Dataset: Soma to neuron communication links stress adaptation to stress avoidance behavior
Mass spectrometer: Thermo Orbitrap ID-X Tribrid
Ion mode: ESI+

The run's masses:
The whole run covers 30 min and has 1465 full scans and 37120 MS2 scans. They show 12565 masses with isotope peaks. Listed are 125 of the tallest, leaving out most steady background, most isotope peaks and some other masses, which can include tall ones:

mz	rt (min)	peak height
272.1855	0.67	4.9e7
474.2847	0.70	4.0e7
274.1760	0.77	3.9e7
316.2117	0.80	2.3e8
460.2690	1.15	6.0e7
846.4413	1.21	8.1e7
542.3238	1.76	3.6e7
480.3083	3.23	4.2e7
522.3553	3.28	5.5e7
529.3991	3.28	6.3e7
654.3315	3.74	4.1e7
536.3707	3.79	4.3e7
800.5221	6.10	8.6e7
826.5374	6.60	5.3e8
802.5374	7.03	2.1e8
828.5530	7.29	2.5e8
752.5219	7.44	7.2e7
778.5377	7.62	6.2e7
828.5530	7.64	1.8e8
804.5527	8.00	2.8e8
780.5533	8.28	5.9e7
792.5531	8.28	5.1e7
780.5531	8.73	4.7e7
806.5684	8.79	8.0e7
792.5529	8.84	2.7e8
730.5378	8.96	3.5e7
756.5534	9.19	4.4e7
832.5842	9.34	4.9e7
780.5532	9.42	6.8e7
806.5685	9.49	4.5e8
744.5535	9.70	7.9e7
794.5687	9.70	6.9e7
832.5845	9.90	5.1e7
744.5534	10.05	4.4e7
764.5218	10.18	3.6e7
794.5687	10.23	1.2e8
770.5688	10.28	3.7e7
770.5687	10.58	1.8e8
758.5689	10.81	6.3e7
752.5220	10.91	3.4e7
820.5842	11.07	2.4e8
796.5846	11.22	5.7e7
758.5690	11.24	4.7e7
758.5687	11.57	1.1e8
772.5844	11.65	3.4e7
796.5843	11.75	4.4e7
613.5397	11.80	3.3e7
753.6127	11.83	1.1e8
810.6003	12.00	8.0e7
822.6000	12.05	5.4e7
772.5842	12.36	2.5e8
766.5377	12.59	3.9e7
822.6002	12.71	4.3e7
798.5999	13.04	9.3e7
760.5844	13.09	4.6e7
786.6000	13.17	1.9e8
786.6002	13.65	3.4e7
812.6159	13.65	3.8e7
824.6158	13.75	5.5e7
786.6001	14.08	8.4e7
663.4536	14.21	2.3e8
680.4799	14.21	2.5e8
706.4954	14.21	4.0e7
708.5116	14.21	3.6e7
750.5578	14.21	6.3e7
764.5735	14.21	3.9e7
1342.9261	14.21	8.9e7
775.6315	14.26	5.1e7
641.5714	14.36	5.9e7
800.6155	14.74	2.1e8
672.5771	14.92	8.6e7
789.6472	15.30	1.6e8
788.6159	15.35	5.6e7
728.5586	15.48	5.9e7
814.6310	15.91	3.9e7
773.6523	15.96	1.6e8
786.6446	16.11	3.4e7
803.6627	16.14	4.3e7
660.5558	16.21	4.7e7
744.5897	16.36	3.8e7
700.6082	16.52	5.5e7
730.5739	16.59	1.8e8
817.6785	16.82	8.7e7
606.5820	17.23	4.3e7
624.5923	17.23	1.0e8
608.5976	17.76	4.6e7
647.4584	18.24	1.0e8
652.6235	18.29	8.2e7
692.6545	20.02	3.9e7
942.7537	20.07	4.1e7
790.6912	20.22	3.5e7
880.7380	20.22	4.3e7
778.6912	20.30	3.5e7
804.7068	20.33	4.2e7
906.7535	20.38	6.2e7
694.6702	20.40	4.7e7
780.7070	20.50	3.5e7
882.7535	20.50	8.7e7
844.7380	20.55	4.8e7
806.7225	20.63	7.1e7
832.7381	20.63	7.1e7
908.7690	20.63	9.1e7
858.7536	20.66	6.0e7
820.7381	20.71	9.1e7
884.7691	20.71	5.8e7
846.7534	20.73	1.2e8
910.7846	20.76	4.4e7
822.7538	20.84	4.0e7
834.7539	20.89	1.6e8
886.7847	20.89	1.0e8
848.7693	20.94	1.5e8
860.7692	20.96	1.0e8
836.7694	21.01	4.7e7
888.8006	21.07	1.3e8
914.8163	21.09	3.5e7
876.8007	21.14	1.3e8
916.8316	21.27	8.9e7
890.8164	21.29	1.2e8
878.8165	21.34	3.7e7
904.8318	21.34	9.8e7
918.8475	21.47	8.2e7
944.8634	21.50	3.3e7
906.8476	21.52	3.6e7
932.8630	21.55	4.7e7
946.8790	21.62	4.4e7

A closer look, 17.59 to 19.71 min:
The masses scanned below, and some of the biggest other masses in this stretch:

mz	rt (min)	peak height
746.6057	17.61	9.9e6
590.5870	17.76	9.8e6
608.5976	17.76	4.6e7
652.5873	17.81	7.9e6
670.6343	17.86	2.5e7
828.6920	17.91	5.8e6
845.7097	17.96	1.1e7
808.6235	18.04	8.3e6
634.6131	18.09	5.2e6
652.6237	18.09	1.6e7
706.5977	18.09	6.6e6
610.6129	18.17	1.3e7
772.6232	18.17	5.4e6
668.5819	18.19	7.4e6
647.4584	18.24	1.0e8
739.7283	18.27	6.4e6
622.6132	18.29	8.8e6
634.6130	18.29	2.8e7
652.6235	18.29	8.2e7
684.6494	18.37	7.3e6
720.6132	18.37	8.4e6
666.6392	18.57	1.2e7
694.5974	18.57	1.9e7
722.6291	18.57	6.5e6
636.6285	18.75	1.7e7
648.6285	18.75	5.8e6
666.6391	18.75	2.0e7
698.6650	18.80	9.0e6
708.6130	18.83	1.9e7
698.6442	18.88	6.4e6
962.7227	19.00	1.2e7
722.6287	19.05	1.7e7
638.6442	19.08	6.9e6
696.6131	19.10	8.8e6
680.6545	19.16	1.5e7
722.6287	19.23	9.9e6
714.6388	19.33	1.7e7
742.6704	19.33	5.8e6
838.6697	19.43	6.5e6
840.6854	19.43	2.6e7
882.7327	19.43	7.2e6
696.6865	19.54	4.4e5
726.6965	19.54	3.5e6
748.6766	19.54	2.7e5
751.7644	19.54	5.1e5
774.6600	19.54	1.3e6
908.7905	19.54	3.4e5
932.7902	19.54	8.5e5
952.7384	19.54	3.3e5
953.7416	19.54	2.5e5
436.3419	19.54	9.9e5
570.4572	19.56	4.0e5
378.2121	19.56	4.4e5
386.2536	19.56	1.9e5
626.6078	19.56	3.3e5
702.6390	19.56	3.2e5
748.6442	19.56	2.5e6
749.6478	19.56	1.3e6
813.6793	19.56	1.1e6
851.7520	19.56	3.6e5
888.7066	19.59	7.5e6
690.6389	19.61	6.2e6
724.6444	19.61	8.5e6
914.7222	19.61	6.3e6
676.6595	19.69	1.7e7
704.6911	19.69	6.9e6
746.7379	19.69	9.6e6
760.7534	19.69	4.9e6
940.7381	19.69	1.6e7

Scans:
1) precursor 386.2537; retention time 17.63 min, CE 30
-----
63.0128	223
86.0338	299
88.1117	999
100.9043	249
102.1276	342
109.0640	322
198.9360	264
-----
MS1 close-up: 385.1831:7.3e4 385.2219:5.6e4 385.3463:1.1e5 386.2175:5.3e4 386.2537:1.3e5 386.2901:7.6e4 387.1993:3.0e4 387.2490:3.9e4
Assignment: Small ions: 102.1276 C6H16N+, 88.1117 C5H14N+. Formula: undetermined. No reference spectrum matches. The spectrum may be mixed.

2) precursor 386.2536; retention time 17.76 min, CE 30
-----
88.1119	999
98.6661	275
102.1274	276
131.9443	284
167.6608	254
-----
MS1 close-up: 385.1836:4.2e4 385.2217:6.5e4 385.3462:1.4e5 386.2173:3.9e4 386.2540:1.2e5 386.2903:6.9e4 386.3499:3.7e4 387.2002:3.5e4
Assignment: Best ion formula, uncertain: C20H36NO6+. Estimated probability 0.64. The spectrum may be mixed.

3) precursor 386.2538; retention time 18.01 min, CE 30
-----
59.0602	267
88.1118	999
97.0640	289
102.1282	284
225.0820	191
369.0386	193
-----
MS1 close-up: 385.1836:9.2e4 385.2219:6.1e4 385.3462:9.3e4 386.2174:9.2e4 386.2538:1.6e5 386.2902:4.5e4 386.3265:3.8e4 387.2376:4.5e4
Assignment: Best ion formula, uncertain: C20H36NO6+. A better scan would help confirm this. Estimated probability 0.88. The spectrum may be mixed.
Peaks: 102.1282 = C6H16N+; 97.0640 = C6H9O+; 88.1118 = C5H14N+

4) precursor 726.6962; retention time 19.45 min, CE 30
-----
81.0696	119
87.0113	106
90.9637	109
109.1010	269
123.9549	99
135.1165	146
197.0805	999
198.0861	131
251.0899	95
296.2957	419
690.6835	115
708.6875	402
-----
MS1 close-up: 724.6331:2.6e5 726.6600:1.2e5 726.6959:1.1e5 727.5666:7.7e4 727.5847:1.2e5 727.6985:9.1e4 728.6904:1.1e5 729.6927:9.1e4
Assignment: Best ion formula, uncertain: C45H92NO5+. The spectrum may be mixed.

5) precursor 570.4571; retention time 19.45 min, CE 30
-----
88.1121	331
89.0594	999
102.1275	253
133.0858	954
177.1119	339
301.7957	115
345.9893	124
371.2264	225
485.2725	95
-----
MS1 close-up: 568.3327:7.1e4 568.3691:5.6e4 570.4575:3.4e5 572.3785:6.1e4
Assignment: The ion is C29H64NO9+. Estimated probability 0.97. Likely class: Organooxygen compounds.
Peaks: 371.2264 = C16H35O9+; 177.1119 = C8H17O4+; 133.0858 = C6H13O3+; 89.0594 = C4H9O2+

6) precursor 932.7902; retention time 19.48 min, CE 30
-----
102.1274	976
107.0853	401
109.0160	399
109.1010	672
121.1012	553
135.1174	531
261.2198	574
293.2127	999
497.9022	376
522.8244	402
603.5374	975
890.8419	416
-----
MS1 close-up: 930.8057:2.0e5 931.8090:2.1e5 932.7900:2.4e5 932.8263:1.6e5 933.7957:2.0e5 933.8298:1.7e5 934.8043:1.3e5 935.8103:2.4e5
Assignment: Best ion formula, uncertain: C57H106NO8+. A better scan would help confirm this. Estimated probability 0.83.
Peaks: 293.2127 = C21H27N+•; 261.2198 = C18H29O+; 135.1174 = C10H15+; 121.1012 = C9H13+; 109.1010 = C8H13+; 107.0853 = C8H11+

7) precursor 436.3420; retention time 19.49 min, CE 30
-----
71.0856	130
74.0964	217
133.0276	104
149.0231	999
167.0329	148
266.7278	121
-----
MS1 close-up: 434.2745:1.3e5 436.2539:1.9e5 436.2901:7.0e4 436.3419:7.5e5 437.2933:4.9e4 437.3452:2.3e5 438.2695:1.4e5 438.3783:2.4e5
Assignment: The ion is C26H46NO4+. Estimated probability 1.00. Likely class: Benzene and substituted derivatives.
Peaks: 167.0329 = C8H7O4+; 149.0231 = C8H5O3+; 133.0276 = C8H5O2+; 71.0856 = C5H11+

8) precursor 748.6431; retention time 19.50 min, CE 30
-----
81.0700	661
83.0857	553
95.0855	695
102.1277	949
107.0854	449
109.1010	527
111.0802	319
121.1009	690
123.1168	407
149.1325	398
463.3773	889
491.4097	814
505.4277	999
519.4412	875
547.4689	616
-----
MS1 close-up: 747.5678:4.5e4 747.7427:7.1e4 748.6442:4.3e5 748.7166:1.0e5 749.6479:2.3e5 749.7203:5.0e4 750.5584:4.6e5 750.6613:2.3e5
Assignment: The ion is C46H86NO6+. Estimated probability 0.99. Likely class: Glycerolipids.
Peaks: 491.4097 = C31H55O4+; 463.3773 = C29H51O4+; 149.1325 = C11H17+; 123.1168 = C9H15+; 121.1009 = C9H13+; 111.0802 = C7H11O+; 109.1010 = C8H13+; 107.0854 = C8H11+; 95.0855 = C7H11+; 83.0857 = C6H11+; 81.0700 = C6H9+

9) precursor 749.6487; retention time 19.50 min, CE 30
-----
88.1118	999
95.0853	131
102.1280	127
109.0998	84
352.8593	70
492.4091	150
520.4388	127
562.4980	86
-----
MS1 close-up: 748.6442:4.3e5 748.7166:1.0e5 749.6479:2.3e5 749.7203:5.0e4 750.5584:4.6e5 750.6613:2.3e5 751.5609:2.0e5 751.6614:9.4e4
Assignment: The ion is C46H86NO6+. What was isolated is the M+1 isotope of that ion. Estimated probability 0.90.

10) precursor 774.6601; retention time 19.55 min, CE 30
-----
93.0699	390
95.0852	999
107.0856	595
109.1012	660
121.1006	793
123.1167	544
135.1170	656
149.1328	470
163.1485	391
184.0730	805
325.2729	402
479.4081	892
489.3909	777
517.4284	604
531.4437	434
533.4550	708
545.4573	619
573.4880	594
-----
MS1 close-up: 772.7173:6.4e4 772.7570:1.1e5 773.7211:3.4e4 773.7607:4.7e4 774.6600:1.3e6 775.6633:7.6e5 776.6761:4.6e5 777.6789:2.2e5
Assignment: Small ions: 135.1170 C10H15+, 123.1167 C9H15+, 121.1006 C9H13+, 109.1012 C8H13+, 107.0856 C8H11+, 95.0852 C7H11+, 93.0699 C7H9+. Formula: undetermined. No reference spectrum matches.

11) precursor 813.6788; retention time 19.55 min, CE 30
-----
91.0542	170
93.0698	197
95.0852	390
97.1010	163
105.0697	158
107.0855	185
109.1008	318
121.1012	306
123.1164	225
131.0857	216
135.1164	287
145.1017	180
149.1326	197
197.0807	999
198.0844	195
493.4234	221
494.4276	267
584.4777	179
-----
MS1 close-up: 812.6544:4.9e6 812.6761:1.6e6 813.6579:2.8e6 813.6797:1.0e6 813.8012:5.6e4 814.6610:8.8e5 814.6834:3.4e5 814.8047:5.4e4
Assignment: Best ion formula, uncertain: C51H90NO6+. The spectrum may be mixed.

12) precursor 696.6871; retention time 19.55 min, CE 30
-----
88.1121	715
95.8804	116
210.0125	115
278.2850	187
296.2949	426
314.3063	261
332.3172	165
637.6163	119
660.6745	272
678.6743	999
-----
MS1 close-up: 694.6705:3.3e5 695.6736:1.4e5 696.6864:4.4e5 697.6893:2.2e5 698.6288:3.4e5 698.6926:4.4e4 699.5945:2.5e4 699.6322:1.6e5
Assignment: Best ion formula, uncertain: C44H90NO4+. A better scan would help confirm this. Estimated probability 0.71.
Peaks: 678.6743 = C44H88NO3+; 296.2949 = C19H38NO+; 88.1121 = C5H14N+

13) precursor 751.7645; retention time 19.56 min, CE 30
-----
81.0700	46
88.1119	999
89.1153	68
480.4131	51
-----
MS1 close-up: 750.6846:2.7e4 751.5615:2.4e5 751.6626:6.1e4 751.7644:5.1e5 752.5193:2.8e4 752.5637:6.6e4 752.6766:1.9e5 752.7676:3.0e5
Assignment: Candidate ion formulas, none certain: C48H99N2O3+, score 0.54. Top candidate: [M+H]+ of C48H98N2O3. Under C48H99N2O3+: assigned product ions: 88.1119 C5H14N+, 81.0700 C6H9+. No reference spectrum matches.

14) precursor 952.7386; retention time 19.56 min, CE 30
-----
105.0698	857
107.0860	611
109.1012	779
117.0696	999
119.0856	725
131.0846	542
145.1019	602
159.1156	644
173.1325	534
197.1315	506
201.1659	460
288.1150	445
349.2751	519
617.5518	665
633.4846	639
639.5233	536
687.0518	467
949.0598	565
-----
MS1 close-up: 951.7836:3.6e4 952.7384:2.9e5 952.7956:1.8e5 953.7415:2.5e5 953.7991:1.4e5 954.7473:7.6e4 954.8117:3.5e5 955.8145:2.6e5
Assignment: Best ion formula, uncertain: C62H98NO6+. Estimated probability 0.83. Likely class: Glycerolipids.
Peaks: 633.4846 = C42H65O4+; 617.5518 = C43H71NO+•; 349.2751 = C25H35N+•; 197.1315 = C15H17+; 173.1325 = C13H17+; 159.1156 = C12H15+; 145.1019 = C11H13+; 131.0846 = C10H11+; 119.0856 = C9H11+; 117.0696 = C9H9+; 109.1012 = C8H13+; 107.0860 = C8H11+; 105.0698 = C8H9+

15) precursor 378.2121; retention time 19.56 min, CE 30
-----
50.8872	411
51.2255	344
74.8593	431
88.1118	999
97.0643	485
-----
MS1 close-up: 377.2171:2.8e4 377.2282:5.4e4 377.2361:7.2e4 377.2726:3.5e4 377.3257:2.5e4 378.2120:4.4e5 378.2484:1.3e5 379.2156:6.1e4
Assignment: Best ion formula, uncertain: C17H32NO8+. A better scan would help confirm this. Estimated probability 0.83.
Peaks: 97.0643 = C6H9O+; 88.1118 = C5H14N+

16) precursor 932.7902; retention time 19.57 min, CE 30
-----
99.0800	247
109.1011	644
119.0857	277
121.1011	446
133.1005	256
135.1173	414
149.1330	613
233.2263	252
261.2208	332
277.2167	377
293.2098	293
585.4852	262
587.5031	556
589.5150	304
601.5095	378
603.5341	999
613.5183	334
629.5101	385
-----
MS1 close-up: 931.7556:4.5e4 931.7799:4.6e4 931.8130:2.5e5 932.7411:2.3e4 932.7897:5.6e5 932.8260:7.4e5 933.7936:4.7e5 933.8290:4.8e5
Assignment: Likely formula C57H102O8 ([M+NH4]+, ion C57H106NO8+). Estimated probability 0.85. The spectrum may be mixed.
Peaks: 613.5183 = C40H69O4+; 603.5341 = C39H71O4+; 587.5031 = C38H67O4+; 585.4852 = C38H65O4+; 293.2098 = C18H29O3+; 261.2208 = C18H29O+; 233.2263 = C17H29+; 149.1330 = C11H17+; 135.1173 = C10H15+; 133.1005 = C10H13+; 121.1011 = C9H13+; 119.0857 = C9H11+; 109.1011 = C8H13+; 99.0800 = C6H11O+

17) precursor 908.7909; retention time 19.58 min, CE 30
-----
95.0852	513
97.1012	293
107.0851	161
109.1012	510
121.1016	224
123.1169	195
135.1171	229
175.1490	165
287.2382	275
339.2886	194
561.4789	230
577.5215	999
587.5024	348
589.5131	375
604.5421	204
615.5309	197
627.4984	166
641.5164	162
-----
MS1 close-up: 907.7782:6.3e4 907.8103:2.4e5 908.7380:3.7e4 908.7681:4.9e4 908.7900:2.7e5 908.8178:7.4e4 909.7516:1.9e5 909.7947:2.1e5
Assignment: Small ions: 123.1169 C9H15+, 109.1012 C8H13+, 107.0851 C8H11+, 97.1012 C7H13+, 95.0852 C7H11+. Formula: undetermined. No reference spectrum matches.

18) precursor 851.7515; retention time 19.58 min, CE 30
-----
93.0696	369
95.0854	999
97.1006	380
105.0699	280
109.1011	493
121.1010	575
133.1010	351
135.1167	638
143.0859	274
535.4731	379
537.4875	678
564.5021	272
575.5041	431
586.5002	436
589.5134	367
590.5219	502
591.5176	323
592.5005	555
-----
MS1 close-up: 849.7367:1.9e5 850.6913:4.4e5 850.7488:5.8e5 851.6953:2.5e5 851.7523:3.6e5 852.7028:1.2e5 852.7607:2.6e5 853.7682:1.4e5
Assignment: Best ion formula, uncertain: C52H100NO7+.

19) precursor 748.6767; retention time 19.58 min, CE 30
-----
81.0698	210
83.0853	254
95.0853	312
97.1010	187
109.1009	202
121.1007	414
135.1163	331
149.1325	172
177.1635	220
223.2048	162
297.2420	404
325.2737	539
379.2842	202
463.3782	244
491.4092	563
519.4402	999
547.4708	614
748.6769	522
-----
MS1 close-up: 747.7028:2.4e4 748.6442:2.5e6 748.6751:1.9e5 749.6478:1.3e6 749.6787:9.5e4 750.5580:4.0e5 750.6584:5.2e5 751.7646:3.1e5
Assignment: Small ions: 149.1325 C11H17+, 135.1163 C10H15+, 121.1007 C9H13+, 109.1009 C8H13+, 97.1010 C7H13+, 95.0853 C7H11+, 83.0853 C6H11+, 81.0698 C6H9+. Formula: undetermined. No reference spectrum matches. The spectrum may be mixed.

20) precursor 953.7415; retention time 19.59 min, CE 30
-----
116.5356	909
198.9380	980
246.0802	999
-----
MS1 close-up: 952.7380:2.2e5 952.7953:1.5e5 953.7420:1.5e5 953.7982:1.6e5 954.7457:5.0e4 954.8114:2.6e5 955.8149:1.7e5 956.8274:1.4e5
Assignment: Best ion formula, uncertain: C62H98NO6+. What was isolated is the M+1 isotope of that ion. The spectrum may be mixed.

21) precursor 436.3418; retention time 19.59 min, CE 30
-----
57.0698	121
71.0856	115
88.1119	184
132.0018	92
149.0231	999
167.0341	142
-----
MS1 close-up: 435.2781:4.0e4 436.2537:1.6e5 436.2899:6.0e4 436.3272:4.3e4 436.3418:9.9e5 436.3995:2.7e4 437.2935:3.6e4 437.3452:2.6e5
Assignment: Likely formula C26H42O4 ([M+NH4]+, ion C26H46NO4+). Estimated probability 0.91. Likely class: Benzene and substituted derivatives.
Peaks: 167.0341 = C8H7O4+; 149.0231 = C8H5O3+; 71.0856 = C5H11+; 57.0698 = C4H9+
Possible structures for C26H42O4 [M+NH4]+ (probability): Dinonyl phthalate, CCCCCCCCCOC(=O)c1ccccc1C(=O)OCCCCCCCCC (11%); Octyl decyl phthalate, CCCCCCCCCCOC(=O)c1ccccc1C(=O)OCCCCCCCC (5%); 1-O-heptyl 2-O-undecyl benzene-1,2-dicarboxylate, CCCCCCCCCCCOC(=O)c1ccccc1C(=O)OCCCCCCC (4%); bis(2-ethylheptyl) benzene-1,2-dicarboxylate, CCCCCC(CC)COC(=O)c1ccccc1C(=O)OCC(CC)CCCCC (3%); not listed (77%)

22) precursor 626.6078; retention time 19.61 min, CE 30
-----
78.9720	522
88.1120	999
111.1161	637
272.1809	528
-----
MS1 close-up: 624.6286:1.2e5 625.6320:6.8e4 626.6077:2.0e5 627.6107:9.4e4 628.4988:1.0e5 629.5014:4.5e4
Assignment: Best ion formula, uncertain: C39H80NO4+. Estimated probability 0.78.
Peaks: 111.1161 = C8H15+

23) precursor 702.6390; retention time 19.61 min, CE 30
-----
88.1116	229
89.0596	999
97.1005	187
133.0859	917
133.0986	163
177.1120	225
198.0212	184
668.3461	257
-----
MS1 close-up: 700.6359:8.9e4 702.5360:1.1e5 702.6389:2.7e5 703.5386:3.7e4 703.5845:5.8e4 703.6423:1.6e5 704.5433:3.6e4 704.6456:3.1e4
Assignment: Small ions: 133.0859 C6H13O3+, 97.1005 C7H13+, 89.0596 C4H9O2+, 88.1116 C5H14N+. Possible markers: 133.0859 (polyethylene glycol unit), 89.0596 (polyethylene glycol unit). Formula: undetermined. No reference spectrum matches.

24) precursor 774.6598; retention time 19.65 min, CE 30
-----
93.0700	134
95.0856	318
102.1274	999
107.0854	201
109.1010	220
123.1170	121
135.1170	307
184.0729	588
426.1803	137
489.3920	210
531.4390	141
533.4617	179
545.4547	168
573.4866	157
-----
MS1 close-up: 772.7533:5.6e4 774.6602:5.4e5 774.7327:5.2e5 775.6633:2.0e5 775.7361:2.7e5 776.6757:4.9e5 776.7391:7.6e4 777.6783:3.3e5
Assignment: Small ions: 135.1170 C10H15+, 123.1170 C9H15+, 109.1010 C8H13+, 107.0854 C8H11+, 102.1274 C6H16N+, 95.0856 C7H11+, 93.0700 C7H9+. Formula: undetermined. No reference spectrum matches.

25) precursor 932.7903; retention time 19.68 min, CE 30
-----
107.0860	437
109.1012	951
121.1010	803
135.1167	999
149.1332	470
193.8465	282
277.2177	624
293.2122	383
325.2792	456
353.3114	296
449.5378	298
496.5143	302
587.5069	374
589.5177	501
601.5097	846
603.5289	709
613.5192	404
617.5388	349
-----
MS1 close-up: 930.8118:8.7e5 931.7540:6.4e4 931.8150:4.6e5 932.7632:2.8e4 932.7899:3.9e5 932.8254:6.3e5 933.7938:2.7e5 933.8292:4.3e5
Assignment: The ion is C57H106NO8+. The spectrum may be mixed.

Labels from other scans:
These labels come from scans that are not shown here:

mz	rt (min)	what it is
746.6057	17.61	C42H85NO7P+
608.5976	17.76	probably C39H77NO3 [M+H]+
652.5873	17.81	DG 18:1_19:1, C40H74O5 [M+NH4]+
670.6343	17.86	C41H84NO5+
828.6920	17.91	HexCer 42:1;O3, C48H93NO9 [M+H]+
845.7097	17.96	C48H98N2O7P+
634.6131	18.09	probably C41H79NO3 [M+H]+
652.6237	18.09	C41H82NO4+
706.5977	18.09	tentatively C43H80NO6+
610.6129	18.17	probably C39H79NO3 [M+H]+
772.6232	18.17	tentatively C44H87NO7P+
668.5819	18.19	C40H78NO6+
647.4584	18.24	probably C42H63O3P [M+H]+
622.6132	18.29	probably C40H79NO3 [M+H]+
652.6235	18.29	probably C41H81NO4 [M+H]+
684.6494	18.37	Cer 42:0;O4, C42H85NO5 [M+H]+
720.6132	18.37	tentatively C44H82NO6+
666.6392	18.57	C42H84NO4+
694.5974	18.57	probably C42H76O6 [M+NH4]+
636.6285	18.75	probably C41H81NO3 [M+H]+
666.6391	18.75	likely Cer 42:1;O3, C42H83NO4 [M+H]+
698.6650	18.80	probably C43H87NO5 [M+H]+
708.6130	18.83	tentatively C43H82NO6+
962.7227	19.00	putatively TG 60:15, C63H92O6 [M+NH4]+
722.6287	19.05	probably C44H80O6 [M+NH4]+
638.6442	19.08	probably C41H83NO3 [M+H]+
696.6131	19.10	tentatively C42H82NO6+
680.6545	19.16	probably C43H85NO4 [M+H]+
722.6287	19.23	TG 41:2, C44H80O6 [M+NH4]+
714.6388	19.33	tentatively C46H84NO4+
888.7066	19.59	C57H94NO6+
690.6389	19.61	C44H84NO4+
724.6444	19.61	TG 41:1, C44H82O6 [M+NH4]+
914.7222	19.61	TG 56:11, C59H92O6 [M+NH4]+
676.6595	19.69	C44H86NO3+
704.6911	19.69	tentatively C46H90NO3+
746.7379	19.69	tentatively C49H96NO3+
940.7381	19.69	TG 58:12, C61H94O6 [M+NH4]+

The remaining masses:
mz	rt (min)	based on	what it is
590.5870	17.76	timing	probably [M+H-H2O]+ of the molecule that gives 608.5976 (C39H77NO3)
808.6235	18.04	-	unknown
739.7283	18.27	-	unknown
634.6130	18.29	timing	probably [M+H-H2O]+ of the molecule that gives 652.6235 (C41H81NO4)
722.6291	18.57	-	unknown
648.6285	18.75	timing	probably [M+H-H2O]+ of the molecule that gives 666.6391 (likely Cer 42:1;O3)
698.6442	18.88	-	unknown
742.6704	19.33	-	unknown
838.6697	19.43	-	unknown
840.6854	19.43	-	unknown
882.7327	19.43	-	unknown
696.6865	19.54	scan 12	tentatively C44H90NO4+
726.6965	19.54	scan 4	tentatively C45H92NO5+ (the spectrum may be mixed)
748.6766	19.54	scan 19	unknown
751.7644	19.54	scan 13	unknown
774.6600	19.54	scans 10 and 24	unknown
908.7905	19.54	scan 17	unknown
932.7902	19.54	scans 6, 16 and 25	probably C57H102O8 [M+NH4]+ (the spectrum may be mixed)
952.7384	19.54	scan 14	tentatively C62H98NO6+
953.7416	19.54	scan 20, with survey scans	probably an isotope peak of 952.7384
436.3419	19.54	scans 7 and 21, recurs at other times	probably C26H42O4 [M+NH4]+ (perhaps background, or a peak's tail)
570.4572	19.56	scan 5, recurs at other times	C29H64NO9+ (perhaps background, or a peak's tail)
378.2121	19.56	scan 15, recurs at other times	tentatively C17H32NO8+ (perhaps background, or a peak's tail)
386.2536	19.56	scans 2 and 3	tentatively C20H36NO6+ (the spectrum may be mixed)
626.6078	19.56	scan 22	tentatively C39H80NO4+
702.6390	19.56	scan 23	unknown
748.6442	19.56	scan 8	C46H86NO6+
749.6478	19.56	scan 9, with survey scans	probably an isotope peak of 748.6442
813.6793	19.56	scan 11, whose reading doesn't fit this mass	unknown
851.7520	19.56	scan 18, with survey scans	probably an isotope peak of 850.7487
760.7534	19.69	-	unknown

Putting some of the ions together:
- At 17.76 min, 2 masses probably come from one molecule, C39H77NO3: 608.5976 [M+H]+ and 590.5870 [M+H-H2O]+.
- At 18.29 min, 2 masses probably come from one molecule, C41H81NO4: 652.6235 [M+H]+ and 634.6130 [M+H-H2O]+.
- At 18.75 min, 2 masses probably come from one molecule, likely Cer 42:1;O3 (C42H83NO4): 666.6391 [M+H]+ and 648.6285 [M+H-H2O]+.